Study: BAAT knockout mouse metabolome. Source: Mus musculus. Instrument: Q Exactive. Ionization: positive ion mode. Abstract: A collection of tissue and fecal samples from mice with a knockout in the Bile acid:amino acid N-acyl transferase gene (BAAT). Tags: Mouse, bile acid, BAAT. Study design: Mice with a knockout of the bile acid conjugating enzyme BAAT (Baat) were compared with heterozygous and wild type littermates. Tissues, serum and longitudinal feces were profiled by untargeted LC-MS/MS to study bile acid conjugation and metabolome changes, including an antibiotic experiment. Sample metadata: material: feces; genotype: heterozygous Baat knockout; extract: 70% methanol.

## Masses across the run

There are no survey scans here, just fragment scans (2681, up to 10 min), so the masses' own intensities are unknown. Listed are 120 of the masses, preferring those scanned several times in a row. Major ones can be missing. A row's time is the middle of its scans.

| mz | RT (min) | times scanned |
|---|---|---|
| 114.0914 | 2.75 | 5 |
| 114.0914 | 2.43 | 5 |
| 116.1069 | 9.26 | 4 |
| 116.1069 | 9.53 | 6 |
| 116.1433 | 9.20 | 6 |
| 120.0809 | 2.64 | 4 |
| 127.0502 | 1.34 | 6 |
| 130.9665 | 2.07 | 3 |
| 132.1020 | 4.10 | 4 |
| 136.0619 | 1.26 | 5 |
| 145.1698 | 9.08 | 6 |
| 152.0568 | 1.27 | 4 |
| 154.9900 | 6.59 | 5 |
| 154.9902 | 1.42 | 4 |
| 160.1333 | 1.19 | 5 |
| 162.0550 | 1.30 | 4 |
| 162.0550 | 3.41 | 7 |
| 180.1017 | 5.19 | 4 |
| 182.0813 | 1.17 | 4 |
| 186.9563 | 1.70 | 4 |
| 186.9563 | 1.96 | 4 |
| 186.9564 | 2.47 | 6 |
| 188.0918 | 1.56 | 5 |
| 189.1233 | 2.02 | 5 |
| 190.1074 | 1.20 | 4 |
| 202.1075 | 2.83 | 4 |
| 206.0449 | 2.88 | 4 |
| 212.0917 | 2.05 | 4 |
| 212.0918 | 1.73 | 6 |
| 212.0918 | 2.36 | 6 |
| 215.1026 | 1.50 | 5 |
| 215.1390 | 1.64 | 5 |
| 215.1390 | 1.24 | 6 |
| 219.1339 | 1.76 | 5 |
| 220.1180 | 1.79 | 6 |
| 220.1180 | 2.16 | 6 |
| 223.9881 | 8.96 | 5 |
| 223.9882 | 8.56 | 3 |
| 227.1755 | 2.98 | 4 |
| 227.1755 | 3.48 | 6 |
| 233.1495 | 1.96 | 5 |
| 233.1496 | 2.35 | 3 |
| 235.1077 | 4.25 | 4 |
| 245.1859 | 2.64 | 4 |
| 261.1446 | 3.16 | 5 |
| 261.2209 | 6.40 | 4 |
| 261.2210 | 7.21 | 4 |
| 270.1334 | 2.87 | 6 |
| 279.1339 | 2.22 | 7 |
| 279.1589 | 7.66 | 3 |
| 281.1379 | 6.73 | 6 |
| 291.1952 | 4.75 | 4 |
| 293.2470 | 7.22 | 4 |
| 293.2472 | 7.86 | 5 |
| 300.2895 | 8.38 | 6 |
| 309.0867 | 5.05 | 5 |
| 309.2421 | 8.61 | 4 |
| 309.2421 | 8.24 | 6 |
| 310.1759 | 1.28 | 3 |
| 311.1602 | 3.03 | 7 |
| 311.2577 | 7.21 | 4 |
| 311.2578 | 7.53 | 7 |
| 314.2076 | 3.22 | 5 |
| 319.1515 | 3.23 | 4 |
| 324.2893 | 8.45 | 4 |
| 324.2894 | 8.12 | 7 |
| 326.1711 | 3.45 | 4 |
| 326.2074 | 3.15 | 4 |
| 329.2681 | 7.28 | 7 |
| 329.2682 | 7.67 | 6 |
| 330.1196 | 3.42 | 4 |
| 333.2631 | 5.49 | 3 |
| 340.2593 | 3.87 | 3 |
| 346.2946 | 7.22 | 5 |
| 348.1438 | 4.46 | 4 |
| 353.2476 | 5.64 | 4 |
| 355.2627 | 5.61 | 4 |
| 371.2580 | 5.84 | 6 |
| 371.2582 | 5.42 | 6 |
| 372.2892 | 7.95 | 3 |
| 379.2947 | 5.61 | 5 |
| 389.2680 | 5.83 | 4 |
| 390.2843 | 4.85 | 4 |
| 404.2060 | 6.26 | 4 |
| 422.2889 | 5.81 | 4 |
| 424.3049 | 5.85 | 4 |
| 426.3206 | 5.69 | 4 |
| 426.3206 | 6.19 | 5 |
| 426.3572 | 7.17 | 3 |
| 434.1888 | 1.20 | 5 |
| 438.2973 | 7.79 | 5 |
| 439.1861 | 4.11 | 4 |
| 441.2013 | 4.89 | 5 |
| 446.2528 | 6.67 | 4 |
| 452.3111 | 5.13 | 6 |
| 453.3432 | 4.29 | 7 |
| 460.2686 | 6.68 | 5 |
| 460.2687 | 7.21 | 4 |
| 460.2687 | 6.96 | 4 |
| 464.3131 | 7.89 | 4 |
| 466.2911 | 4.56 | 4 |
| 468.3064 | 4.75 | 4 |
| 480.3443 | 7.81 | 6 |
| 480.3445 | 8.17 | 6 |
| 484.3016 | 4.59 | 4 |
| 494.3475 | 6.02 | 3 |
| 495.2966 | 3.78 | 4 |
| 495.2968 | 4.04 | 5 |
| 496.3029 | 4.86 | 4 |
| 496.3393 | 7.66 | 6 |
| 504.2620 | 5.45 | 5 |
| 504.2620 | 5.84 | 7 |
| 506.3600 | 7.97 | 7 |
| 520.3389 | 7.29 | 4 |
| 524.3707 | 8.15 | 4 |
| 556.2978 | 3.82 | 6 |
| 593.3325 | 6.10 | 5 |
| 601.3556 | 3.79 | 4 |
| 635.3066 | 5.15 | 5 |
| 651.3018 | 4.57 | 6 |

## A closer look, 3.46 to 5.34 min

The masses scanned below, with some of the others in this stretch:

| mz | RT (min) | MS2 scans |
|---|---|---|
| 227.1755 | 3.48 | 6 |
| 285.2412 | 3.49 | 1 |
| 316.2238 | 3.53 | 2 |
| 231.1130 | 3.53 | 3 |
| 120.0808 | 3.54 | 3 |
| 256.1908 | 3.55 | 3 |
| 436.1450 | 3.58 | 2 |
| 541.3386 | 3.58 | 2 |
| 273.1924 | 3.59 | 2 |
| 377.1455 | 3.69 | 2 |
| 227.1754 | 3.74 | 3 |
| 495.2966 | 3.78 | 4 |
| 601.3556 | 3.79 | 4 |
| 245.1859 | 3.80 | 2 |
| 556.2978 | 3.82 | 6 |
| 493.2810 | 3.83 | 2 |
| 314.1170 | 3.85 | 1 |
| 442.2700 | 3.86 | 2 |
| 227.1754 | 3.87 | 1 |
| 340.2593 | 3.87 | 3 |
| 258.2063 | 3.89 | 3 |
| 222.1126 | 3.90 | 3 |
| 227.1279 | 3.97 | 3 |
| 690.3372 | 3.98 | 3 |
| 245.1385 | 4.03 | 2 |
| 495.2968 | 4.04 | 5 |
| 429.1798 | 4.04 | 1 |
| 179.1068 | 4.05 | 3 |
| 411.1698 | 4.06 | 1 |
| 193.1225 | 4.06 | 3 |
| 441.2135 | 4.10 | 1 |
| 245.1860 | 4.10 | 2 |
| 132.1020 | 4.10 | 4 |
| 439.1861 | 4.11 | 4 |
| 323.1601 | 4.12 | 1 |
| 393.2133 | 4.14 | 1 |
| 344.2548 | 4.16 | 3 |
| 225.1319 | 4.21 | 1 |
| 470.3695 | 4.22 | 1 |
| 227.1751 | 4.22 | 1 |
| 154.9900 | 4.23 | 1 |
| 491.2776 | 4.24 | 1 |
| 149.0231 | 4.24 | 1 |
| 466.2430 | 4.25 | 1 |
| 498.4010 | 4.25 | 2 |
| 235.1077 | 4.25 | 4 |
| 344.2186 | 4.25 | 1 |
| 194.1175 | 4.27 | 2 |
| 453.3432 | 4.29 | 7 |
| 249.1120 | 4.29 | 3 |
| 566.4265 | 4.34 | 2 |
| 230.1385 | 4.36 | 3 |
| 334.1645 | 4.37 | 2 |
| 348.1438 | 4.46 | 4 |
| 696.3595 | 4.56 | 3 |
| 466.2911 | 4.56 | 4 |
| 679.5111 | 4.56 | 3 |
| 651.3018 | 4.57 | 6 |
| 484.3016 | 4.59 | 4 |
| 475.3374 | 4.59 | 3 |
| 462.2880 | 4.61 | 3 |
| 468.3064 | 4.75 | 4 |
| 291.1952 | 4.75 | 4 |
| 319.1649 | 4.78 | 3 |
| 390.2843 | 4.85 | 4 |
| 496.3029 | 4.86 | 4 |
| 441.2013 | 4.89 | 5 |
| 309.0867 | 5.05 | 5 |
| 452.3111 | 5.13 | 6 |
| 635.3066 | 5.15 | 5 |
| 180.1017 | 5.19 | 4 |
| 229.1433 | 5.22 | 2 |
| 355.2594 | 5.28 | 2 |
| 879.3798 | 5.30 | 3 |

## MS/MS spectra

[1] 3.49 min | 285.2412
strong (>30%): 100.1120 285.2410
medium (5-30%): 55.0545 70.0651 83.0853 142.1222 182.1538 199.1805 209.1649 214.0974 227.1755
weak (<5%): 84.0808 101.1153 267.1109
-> Small ions: 83.0853 C6H11+, 70.0651 C4H8N+, 55.0545 C4H7+.

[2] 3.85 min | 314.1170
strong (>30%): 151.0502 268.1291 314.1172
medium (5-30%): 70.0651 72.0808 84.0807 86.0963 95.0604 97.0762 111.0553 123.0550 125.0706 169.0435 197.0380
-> Ion formula probably C13H20N3O4S+. Estimated probability 0.53.
Peak assignments:
314.1172 C13H20N3O4S+ (precursor)
268.1291 C12H18N3O4+
197.0380 C8H9N2O2S+
169.0435 C7H9N2OS+
151.0502 C7H7N2O2+
125.0706 C6H9N2O+
123.0550 C6H7N2O+
111.0553 C5H7N2O+
97.0762 C5H9N2+
95.0604 C5H7N2+
86.0963 C5H12N+
84.0807 C5H10N+
72.0808 C4H10N+
70.0651 C4H8N+

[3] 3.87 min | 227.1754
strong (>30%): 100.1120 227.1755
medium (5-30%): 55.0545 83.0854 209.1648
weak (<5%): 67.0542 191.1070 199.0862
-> Ion formula probably C12H23N2O2+. May be an in-source fragment. Estimated probability 0.86.
Peak assignments:
227.1755 C12H23N2O2+ (precursor)
209.1648 C12H21N2O+
100.1120 C6H14N+
83.0854 C6H11+
55.0545 C4H7+

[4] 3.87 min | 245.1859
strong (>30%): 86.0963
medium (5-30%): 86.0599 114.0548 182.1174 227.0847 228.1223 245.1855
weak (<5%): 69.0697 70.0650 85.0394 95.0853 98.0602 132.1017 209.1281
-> Formula C12H24N2O3, ion [M+H]+. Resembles Leucylleucine (CC(C)CC(N)C(=O)NC(CC(C)C)C(=O)O) but not peak for peak; possibly an isomer. Ambiguous: H-Leu-Ile-OH (CCC(C)C(NC(=O)C(N)CC(C)C)C(=O)O) fits too.
Peak assignments:
245.1855 C12H25N2O3+ (precursor)
132.1017 C6H14NO2+
86.0963 C5H12N+
85.0394 C3H5N2O+
70.0650 C4H8N+

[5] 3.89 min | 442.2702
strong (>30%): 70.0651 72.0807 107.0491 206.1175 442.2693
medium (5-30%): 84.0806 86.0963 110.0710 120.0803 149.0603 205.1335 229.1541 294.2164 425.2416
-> C25H36N3O4+; most likely C25H35N3O4 as [M+H]+. No structure assigned. Estimated probability 0.96.
Possible structures for C25H35N3O4 [M+H]+ (probability):
NCCCCN(CCCNC(=O)CCc1ccc(O)cc1)C(=O)CCc1ccc(O)cc1 (in silico) (0.17)
O=C(CCc1ccc(O)cc1)NCCCCNCCCNC(=O)CCc1ccc(O)cc1 (in silico) (0.03)
not listed (0.80)
Peak assignments:
442.2693 C25H36N3O4+ (precursor)
425.2416 C25H33N2O4+
294.2164 C16H28N3O2+
229.1541 C11H21N2O3+
206.1175 C12H16NO2+
205.1335 C12H17N2O+
149.0603 C9H9O2+
120.0803 C8H10N+
110.0710 C5H8N3+
107.0491 C7H7O+
86.0963 C5H12N+
84.0806 C5H10N+
72.0807 C4H10N+
70.0651 C4H8N+

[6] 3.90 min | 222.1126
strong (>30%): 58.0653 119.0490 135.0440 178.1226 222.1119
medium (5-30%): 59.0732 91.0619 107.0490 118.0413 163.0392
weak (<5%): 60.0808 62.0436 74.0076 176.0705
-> The ion is C12H16NO3+. Estimated probability 1.00.
Peak assignments:
222.1119 C12H16NO3+ (precursor)
178.1226 C11H16NO+
176.0705 C10H10NO2+
163.0392 C9H7O3+
135.0440 C8H7O2+
119.0490 C8H7O+
118.0413 C8H6O+•
107.0490 C7H7O+
60.0808 C3H10N+
58.0653 C3H8N+

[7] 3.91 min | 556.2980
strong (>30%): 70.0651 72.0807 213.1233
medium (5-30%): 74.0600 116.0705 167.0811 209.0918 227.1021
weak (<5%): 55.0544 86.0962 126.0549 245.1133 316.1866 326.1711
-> C25H42N5O9+; most likely C25H41N5O9 as [M+H]+. No structure assigned. Estimated probability 0.99.
Possible structures for C25H41N5O9 [M+H]+ (probability):
CC(=O)NC(C(=O)NC(C(=O)NC(C(=O)N1CCCC1C(=O)N1CCCC1C(=O)O)C(C)C)C(C)O)C(C)O (in silico) (0.20)
not listed (0.80)
Peak assignments:
326.1711 C15H24N3O5+
245.1133 C10H17N2O5+
227.1021 C10H15N2O4+
213.1233 C10H17N2O3+
209.0918 C10H13N2O3+
167.0811 C8H11N2O2+
116.0705 C5H10NO2+
74.0600 C3H8NO+
72.0807 C4H10N+
70.0651 C4H8N+

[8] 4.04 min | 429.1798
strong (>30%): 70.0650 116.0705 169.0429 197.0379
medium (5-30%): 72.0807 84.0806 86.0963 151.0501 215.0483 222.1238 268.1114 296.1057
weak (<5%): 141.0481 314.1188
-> Ion formula probably C18H29N4O6S+. Estimated probability 0.66.
Peak assignments:
296.1057 C13H18N3O3S+
268.1114 C12H18N3O2S+
222.1238 C11H16N3O2+
169.0429 C7H9N2OS+
151.0501 C7H7N2O2+
116.0705 C5H10NO2+
86.0963 C5H12N+
84.0806 C5H10N+
72.0807 C4H10N+
70.0650 C4H8N+

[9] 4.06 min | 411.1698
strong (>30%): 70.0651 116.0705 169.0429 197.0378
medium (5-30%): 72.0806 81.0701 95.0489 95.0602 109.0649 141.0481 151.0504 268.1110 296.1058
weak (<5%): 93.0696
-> Small ions: 116.0705 C5H10NO2+, 109.0649 C7H9O+, 95.0602 C5H7N2+, 95.0489 C6H7O+, 81.0701 C6H9+, 72.0806 C4H10N+, 70.0651 C4H8N+. Formula candidates: C18H27N4O5S+ 0.14.

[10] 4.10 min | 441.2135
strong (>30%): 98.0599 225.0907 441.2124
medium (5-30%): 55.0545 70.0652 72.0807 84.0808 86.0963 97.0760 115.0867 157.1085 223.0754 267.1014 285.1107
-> C23H29N4O5+; most likely C23H28N4O5 as [M+H]+. No structure assigned. Estimated probability 0.74.
Possible structures for C23H28N4O5 [M+H]+ (probability):
N=C(N)NCCCCNC(=O)C1c2cc(CCC(=O)O)ccc2OC1c1ccc(O)cc1 (in silico) (0.13)
N=C(N)NCCCCNC(=O)C1C(c2ccc(O)cc2)C(C(=O)O)C1c1ccc(O)cc1 (in silico) (0.03)
not listed (0.84)
Peak assignments:
441.2124 C23H29N4O5+ (precursor)
267.1014 C17H15O3+
225.0907 C15H13O2+
223.0754 C15H11O2+
157.1085 C6H13N4O+
115.0867 C5H11N2O+
98.0599 C5H8NO+
97.0760 C5H9N2+
86.0963 C5H12N+
84.0808 C5H10N+
72.0807 C4H10N+
70.0652 C4H8N+
55.0545 C4H7+

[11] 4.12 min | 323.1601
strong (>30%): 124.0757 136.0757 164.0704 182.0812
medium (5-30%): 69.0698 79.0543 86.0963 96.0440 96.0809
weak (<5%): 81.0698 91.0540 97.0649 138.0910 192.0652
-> Ion formula probably C16H23N2O5+. This ion alone may not settle the call. Estimated probability 0.66.
Peak assignments:
182.0812 C9H12NO3+
164.0704 C9H10NO2+
136.0757 C8H10NO+
124.0757 C7H10NO+
97.0649 C6H9O+
96.0809 C6H10N+
96.0440 C5H6NO+
91.0540 C7H7+
86.0963 C5H12N+
81.0698 C6H9+
79.0543 C6H7+
69.0698 C5H9+

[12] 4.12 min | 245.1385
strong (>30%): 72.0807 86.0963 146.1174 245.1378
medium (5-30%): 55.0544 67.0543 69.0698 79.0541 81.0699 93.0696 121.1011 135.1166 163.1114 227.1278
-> Small ions: 135.1166 C10H15+, 121.1011 C9H13+, 93.0696 C7H9+, 86.0963 C5H12N+, 81.0699 C6H9+, 79.0541 C6H7+, 72.0807 C4H10N+, 69.0698 C5H9+, 67.0543 C5H7+, 55.0544 C4H7+.

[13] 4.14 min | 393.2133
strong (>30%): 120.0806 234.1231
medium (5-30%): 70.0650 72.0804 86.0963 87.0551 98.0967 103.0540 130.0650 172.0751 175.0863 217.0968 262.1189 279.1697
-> [M+H]+ of C19H28N4O5; a weak lead is Asn-Phe-Leu, CC(C)CC(NC(=O)C(Cc1ccccc1)NC(=O)C(N)CC(N)=O)C(=O)O or something close to it. Estimated probability 0.52.
Possible structures for C19H28N4O5 [M+H]+ (probability):
Asn-Phe-Leu, CC(C)CC(NC(=O)C(Cc1ccccc1)NC(=O)C(N)CC(N)=O)C(=O)O (0.32)
Asn-Phe-Ile, CCC(C)C(NC(=O)C(Cc1ccccc1)NC(=O)C(N)CC(N)=O)C(=O)O (0.09)
not listed (0.59)
Peak assignments:
279.1697 C15H23N2O3+
262.1189 C13H16N3O3+
234.1231 C12H16N3O2+
217.0968 C12H13N2O2+
175.0863 C10H11N2O+
172.0751 C11H10NO+
130.0650 C9H8N+
120.0806 C8H10N+
103.0540 C8H7+
98.0967 C6H12N+
87.0551 C3H7N2O+
86.0963 C5H12N+
72.0804 C4H10N+
70.0650 C4H8N+

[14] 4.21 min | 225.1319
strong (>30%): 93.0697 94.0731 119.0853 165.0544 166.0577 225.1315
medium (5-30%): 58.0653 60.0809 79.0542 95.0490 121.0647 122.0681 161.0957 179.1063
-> Precursor loses C3H9N to 166.0577. Small ions: 121.0647 C8H9O+, 119.0853 C9H11+, 95.0490 C6H7O+, 93.0697 C7H9+, 79.0542 C6H7+, 60.0809 C3H10N+, 58.0653 C3H8N+.

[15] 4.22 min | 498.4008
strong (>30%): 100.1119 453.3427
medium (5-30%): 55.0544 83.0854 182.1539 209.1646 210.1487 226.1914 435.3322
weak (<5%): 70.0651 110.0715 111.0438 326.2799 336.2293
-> Precursor loses C2H7N to 453.3427. Small ions: 100.1119 C6H14N+, 83.0854 C6H11+, 55.0544 C4H7+.

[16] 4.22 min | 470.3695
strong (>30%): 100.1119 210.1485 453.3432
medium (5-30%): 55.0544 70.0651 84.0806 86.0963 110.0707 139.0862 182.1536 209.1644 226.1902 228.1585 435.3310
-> [M+NH4]+ of C24H44N4O4; best candidate, uncertain: O=C1CCCCC(=O)NCCCCCCNC(=O)CCCCC(=O)NCCCCCCN1. Estimated probability 0.55. Likely class: Lactams.
Possible structures for C24H44N4O4 [M+NH4]+ (probability):
O=C1CCCCC(=O)NCCCCCCNC(=O)CCCCC(=O)NCCCCCCN1 (0.55)
not listed (0.45)
Peak assignments:
453.3432 C24H45N4O4+
435.3310 C24H43N4O3+
228.1585 C12H22NO3+
226.1902 C12H24N3O+
210.1485 C12H20NO2+
209.1644 C12H21N2O+
182.1536 C11H20NO+
139.0862 C7H11N2O+
110.0707 C5H8N3+
100.1119 C6H14N+
86.0963 C5H12N+
84.0806 C5H10N+
70.0651 C4H8N+
55.0544 C4H7+

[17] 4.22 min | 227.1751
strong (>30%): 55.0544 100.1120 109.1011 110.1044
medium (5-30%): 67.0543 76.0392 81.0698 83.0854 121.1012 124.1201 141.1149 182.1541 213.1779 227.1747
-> Ion formula probably C12H23N2O2+. Estimated probability 0.87.
Peak assignments:
227.1747 C12H23N2O2+ (precursor)
182.1541 C11H20NO+
121.1012 C9H13+
109.1011 C8H13+
100.1120 C6H14N+
83.0854 C6H11+
81.0698 C6H9+
76.0392 C2H6NO2+
67.0543 C5H7+
55.0544 C4H7+

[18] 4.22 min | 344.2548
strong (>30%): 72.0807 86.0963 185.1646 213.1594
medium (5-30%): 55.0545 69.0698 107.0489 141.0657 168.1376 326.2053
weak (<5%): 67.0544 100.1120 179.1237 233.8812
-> C17H34N3O4+; most likely C17H33N3O4 as [M+H]+. No structure assigned. Estimated probability 0.96.
Possible structures for C17H33N3O4 [M+H]+ (probability):
Val-Ile-Ile, CCC(C)C(NC(=O)C(NC(=O)C(N)C(C)C)C(C)CC)C(=O)O (0.06)
Val-Ile-Leu, CCC(C)C(NC(=O)C(N)C(C)C)C(=O)NC(CC(C)C)C(=O)O (0.04)
Val-Leu-Ile, CCC(C)C(NC(=O)C(CC(C)C)NC(=O)C(N)C(C)C)C(=O)O (0.03)
not listed (0.87)
Peak assignments:
213.1594 C11H21N2O2+
185.1646 C10H21N2O+
168.1376 C10H18NO+
141.0657 C6H9N2O2+
107.0489 C7H7O+
86.0963 C5H12N+
72.0807 C4H10N+
69.0698 C5H9+
67.0544 C5H7+
55.0545 C4H7+

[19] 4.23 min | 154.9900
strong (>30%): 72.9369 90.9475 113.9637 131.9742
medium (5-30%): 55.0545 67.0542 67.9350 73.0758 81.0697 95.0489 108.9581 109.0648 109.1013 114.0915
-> Probably not a sample metabolite as such: iron adduct ion, FeC4H7N2O+. Estimated probability 0.95.

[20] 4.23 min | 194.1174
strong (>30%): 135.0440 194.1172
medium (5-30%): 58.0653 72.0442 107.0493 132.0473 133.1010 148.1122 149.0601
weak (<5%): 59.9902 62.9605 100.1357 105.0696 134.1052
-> [M]+ of C11H16NO2; best candidate, uncertain: (4-carboxyphenyl)methyl-trimethylazanium, C[N+](C)(C)Cc1ccc(C(=O)O)cc1. Estimated probability 0.54.
Possible structures for C11H16NO2 [M]+ (probability):
(4-carboxyphenyl)methyl-trimethylazanium, C[N+](C)(C)Cc1ccc(C(=O)O)cc1 (0.54)
(3-carboxyphenyl)methyl-trimethylazanium, C[N+](C)(C)Cc1cccc(C(=O)O)c1 (0.06)
not listed (0.40)
Peak assignments:
194.1172 C11H16NO2+ (precursor)
149.0601 C9H9O2+
148.1122 C10H14N+
135.0440 C8H7O2+
133.1010 C10H13+
107.0493 C7H7O+
105.0696 C8H9+
72.0442 C3H6NO+
58.0653 C3H8N+

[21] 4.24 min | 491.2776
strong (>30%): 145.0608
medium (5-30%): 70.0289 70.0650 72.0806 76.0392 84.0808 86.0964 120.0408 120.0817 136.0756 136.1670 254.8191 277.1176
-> Small ions: 145.0608 C5H9N2O3+, 136.0756 C8H10NO+, 86.0964 C5H12N+, 84.0808 C5H10N+, 76.0392 C2H6NO2+, 72.0806 C4H10N+, 70.0650 C4H8N+, 70.0289 C3H4NO+.

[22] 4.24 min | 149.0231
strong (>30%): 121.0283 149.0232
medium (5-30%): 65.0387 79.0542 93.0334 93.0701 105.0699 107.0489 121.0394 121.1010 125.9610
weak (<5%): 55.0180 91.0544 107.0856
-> The ion is C8H5O3+.

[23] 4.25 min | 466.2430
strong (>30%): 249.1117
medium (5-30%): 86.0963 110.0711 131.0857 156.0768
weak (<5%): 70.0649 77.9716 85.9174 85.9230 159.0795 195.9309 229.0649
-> Small ions: 156.0768 C6H10N3O2+, 131.0857 C10H11+, 110.0711 C5H8N3+, 86.0963 C5H12N+.

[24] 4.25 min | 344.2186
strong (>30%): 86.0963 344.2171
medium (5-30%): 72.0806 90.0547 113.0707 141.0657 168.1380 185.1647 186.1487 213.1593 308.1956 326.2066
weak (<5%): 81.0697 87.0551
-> C16H30N3O5+; most likely C16H29N3O5 as [M+H]+. No structure assigned. Estimated probability 0.72.
Peak assignments:
344.2171 C16H30N3O5+ (precursor)
326.2066 C16H28N3O4+
308.1956 C16H26N3O3+
213.1593 C11H21N2O2+
186.1487 C10H20NO2+
185.1647 C10H21N2O+
168.1380 C10H18NO+
141.0657 C6H9N2O2+
113.0707 C5H9N2O+
90.0547 C3H8NO2+
87.0551 C3H7N2O+
86.0963 C5H12N+
81.0697 C6H9+
72.0806 C4H10N+

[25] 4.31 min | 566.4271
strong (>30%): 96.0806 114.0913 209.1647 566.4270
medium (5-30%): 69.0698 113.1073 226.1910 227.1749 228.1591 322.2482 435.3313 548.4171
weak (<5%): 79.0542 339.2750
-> Ion formula probably C30H56N5O5+. Estimated probability 0.59.
Possible structures for C30H55N5O5 [M+H]+ (probability):
O=C1CCCCCNC(=O)CCCCCNC(=O)CCCCCNC(=O)CCCCCNC(=O)CCCCCN1 (0.48)
not listed (0.52)
Peak assignments:
566.4270 C30H56N5O5+ (precursor)
548.4171 C30H54N5O4+
435.3313 C24H43N4O3+
322.2482 C18H32N3O2+
228.1591 C12H22NO3+
227.1749 C12H23N2O2+
226.1910 C12H24N3O+
209.1647 C12H21N2O+
114.0913 C6H12NO+
113.1073 C6H13N2+
96.0806 C6H10N+
79.0542 C6H7+
69.0698 C5H9+

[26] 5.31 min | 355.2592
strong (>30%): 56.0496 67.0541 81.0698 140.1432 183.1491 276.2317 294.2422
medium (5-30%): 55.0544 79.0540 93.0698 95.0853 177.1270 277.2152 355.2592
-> Formula candidates: C19H35N2O4+ 0.84. The first would be C19H34N2O4 as [M+H]+. If C19H35N2O4+: fragments: 294.2422 C18H32NO2+, 277.2152 C18H29O2+, 276.2317 C18H30NO+, 183.1491 C10H19N2O+, 177.1270 C12H17O+, 140.1432 C9H18N+, 95.0853 C7H11+, 93.0698 C7H9+, 81.0698 C6H9+, 79.0540 C6H7+, 67.0541 C5H7+, 56.0496 C3H6N+, 55.0544 C4H7+.

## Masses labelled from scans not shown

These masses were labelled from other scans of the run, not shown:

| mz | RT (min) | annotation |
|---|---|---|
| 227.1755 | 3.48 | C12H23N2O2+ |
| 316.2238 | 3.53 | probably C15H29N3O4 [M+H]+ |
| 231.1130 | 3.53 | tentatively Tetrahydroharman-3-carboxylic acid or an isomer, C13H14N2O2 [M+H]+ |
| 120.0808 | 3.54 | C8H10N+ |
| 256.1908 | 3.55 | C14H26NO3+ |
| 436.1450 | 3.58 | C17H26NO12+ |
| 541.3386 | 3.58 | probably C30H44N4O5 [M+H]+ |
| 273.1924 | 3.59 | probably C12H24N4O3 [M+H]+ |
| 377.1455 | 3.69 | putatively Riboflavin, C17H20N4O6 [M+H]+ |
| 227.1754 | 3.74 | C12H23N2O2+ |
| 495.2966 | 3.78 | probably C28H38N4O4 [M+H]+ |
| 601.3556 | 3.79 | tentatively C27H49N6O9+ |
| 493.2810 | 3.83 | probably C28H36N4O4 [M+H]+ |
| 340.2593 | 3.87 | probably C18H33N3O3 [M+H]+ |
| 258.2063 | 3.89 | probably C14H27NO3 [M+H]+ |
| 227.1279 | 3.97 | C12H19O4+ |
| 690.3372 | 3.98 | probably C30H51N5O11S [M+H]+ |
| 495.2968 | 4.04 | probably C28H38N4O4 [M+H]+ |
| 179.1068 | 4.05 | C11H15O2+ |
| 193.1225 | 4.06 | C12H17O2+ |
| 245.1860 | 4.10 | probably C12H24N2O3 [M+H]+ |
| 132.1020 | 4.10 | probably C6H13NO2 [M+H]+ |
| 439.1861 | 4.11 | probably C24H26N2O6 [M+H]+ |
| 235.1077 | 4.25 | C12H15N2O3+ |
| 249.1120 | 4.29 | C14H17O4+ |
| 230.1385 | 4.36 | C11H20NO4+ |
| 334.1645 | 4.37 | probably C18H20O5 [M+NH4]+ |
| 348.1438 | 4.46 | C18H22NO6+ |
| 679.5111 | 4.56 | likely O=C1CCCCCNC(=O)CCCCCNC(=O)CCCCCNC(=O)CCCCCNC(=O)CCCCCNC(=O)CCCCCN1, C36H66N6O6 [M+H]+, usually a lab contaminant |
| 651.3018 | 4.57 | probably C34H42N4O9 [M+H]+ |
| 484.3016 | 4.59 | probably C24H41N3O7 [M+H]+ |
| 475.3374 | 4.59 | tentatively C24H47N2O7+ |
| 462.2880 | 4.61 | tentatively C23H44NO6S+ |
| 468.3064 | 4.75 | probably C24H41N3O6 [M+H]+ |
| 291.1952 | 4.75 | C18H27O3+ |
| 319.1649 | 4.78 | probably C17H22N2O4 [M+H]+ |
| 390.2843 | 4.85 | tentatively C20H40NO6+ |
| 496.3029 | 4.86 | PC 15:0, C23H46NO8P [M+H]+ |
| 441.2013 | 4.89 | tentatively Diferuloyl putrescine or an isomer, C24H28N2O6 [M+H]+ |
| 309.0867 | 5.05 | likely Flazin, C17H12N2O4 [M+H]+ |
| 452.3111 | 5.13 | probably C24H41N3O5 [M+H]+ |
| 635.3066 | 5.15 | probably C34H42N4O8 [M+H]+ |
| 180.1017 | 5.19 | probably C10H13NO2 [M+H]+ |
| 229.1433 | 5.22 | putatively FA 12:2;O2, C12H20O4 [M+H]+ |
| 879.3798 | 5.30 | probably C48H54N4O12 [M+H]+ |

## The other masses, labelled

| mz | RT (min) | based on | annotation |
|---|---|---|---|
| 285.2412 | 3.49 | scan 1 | unknown |
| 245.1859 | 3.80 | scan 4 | tentatively Leucylleucine or an isomer, C12H24N2O3 [M+H]+ |
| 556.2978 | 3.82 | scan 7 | probably C25H41N5O9 [M+H]+ |
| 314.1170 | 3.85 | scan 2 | tentatively C13H20N3O4S+ |
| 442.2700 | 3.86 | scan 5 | probably C25H35N3O4 [M+H]+ |
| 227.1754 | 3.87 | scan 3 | tentatively C12H23N2O2+ |
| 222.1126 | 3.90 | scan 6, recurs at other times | C12H16NO3+ (perhaps background, or a peak's tail) |
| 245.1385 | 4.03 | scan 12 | unknown |
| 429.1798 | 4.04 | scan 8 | tentatively C18H29N4O6S+ |
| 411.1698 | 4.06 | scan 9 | unknown |
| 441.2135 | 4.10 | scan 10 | probably C23H28N4O5 [M+H]+ |
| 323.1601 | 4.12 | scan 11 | tentatively C16H23N2O5+ |
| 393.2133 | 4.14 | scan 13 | tentatively Asn-Phe-Leu or an isomer, C19H28N4O5 [M+H]+ |
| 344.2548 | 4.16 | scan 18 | probably C17H33N3O4 [M+H]+ |
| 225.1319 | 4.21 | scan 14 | unknown |
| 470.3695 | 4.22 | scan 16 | tentatively O=C1CCCCC(=O)NCCCCCCNC(=O)CCCCC(=O)NCCCCCCN1, C24H44N4O4 [M+NH4]+, usually a lab contaminant |
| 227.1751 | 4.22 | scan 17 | tentatively C12H23N2O2+ |
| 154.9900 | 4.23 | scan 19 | probably an iron adduct ion |
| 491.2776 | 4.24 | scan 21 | unknown |
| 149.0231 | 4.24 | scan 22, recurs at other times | probably C8H5O3+ (perhaps background, or a peak's tail) |
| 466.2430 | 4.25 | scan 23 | unknown |
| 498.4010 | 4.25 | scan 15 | unknown |
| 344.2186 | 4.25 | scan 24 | probably C16H29N3O5 [M+H]+ |
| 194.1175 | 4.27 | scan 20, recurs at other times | tentatively (4-carboxyphenyl)methyl-trimethylazanium, C11H16NO2 [M]+, usually a lab contaminant (perhaps background, or a peak's tail) |
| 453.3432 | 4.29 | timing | probably [M+H]+ of the molecule that gives 470.3695 (tentatively O=C1CCCCC(=O)NCCCCCCNC(=O)CCCCC(=O)NCCCCCCN1), usually a lab contaminant |
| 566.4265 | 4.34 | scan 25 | tentatively C30H56N5O5+ |
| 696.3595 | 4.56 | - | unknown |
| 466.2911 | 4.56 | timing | probably [M+H-H2O]+ of the molecule that gives 484.3016 (C24H41N3O7) |
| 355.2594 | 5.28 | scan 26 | unknown |

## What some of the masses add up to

- At 4.22 min, 2 masses probably come from one molecule, tentatively O=C1CCCCC(=O)NCCCCCCNC(=O)CCCCC(=O)NCCCCCCN1 (C24H44N4O4), usually a lab contaminant: 470.3695 [M+NH4]+ and 453.3432 [M+H]+.
- At 4.59 min, 2 masses probably come from one molecule, C24H41N3O7: 484.3016 [M+H]+ and 466.2911 [M+H-H2O]+.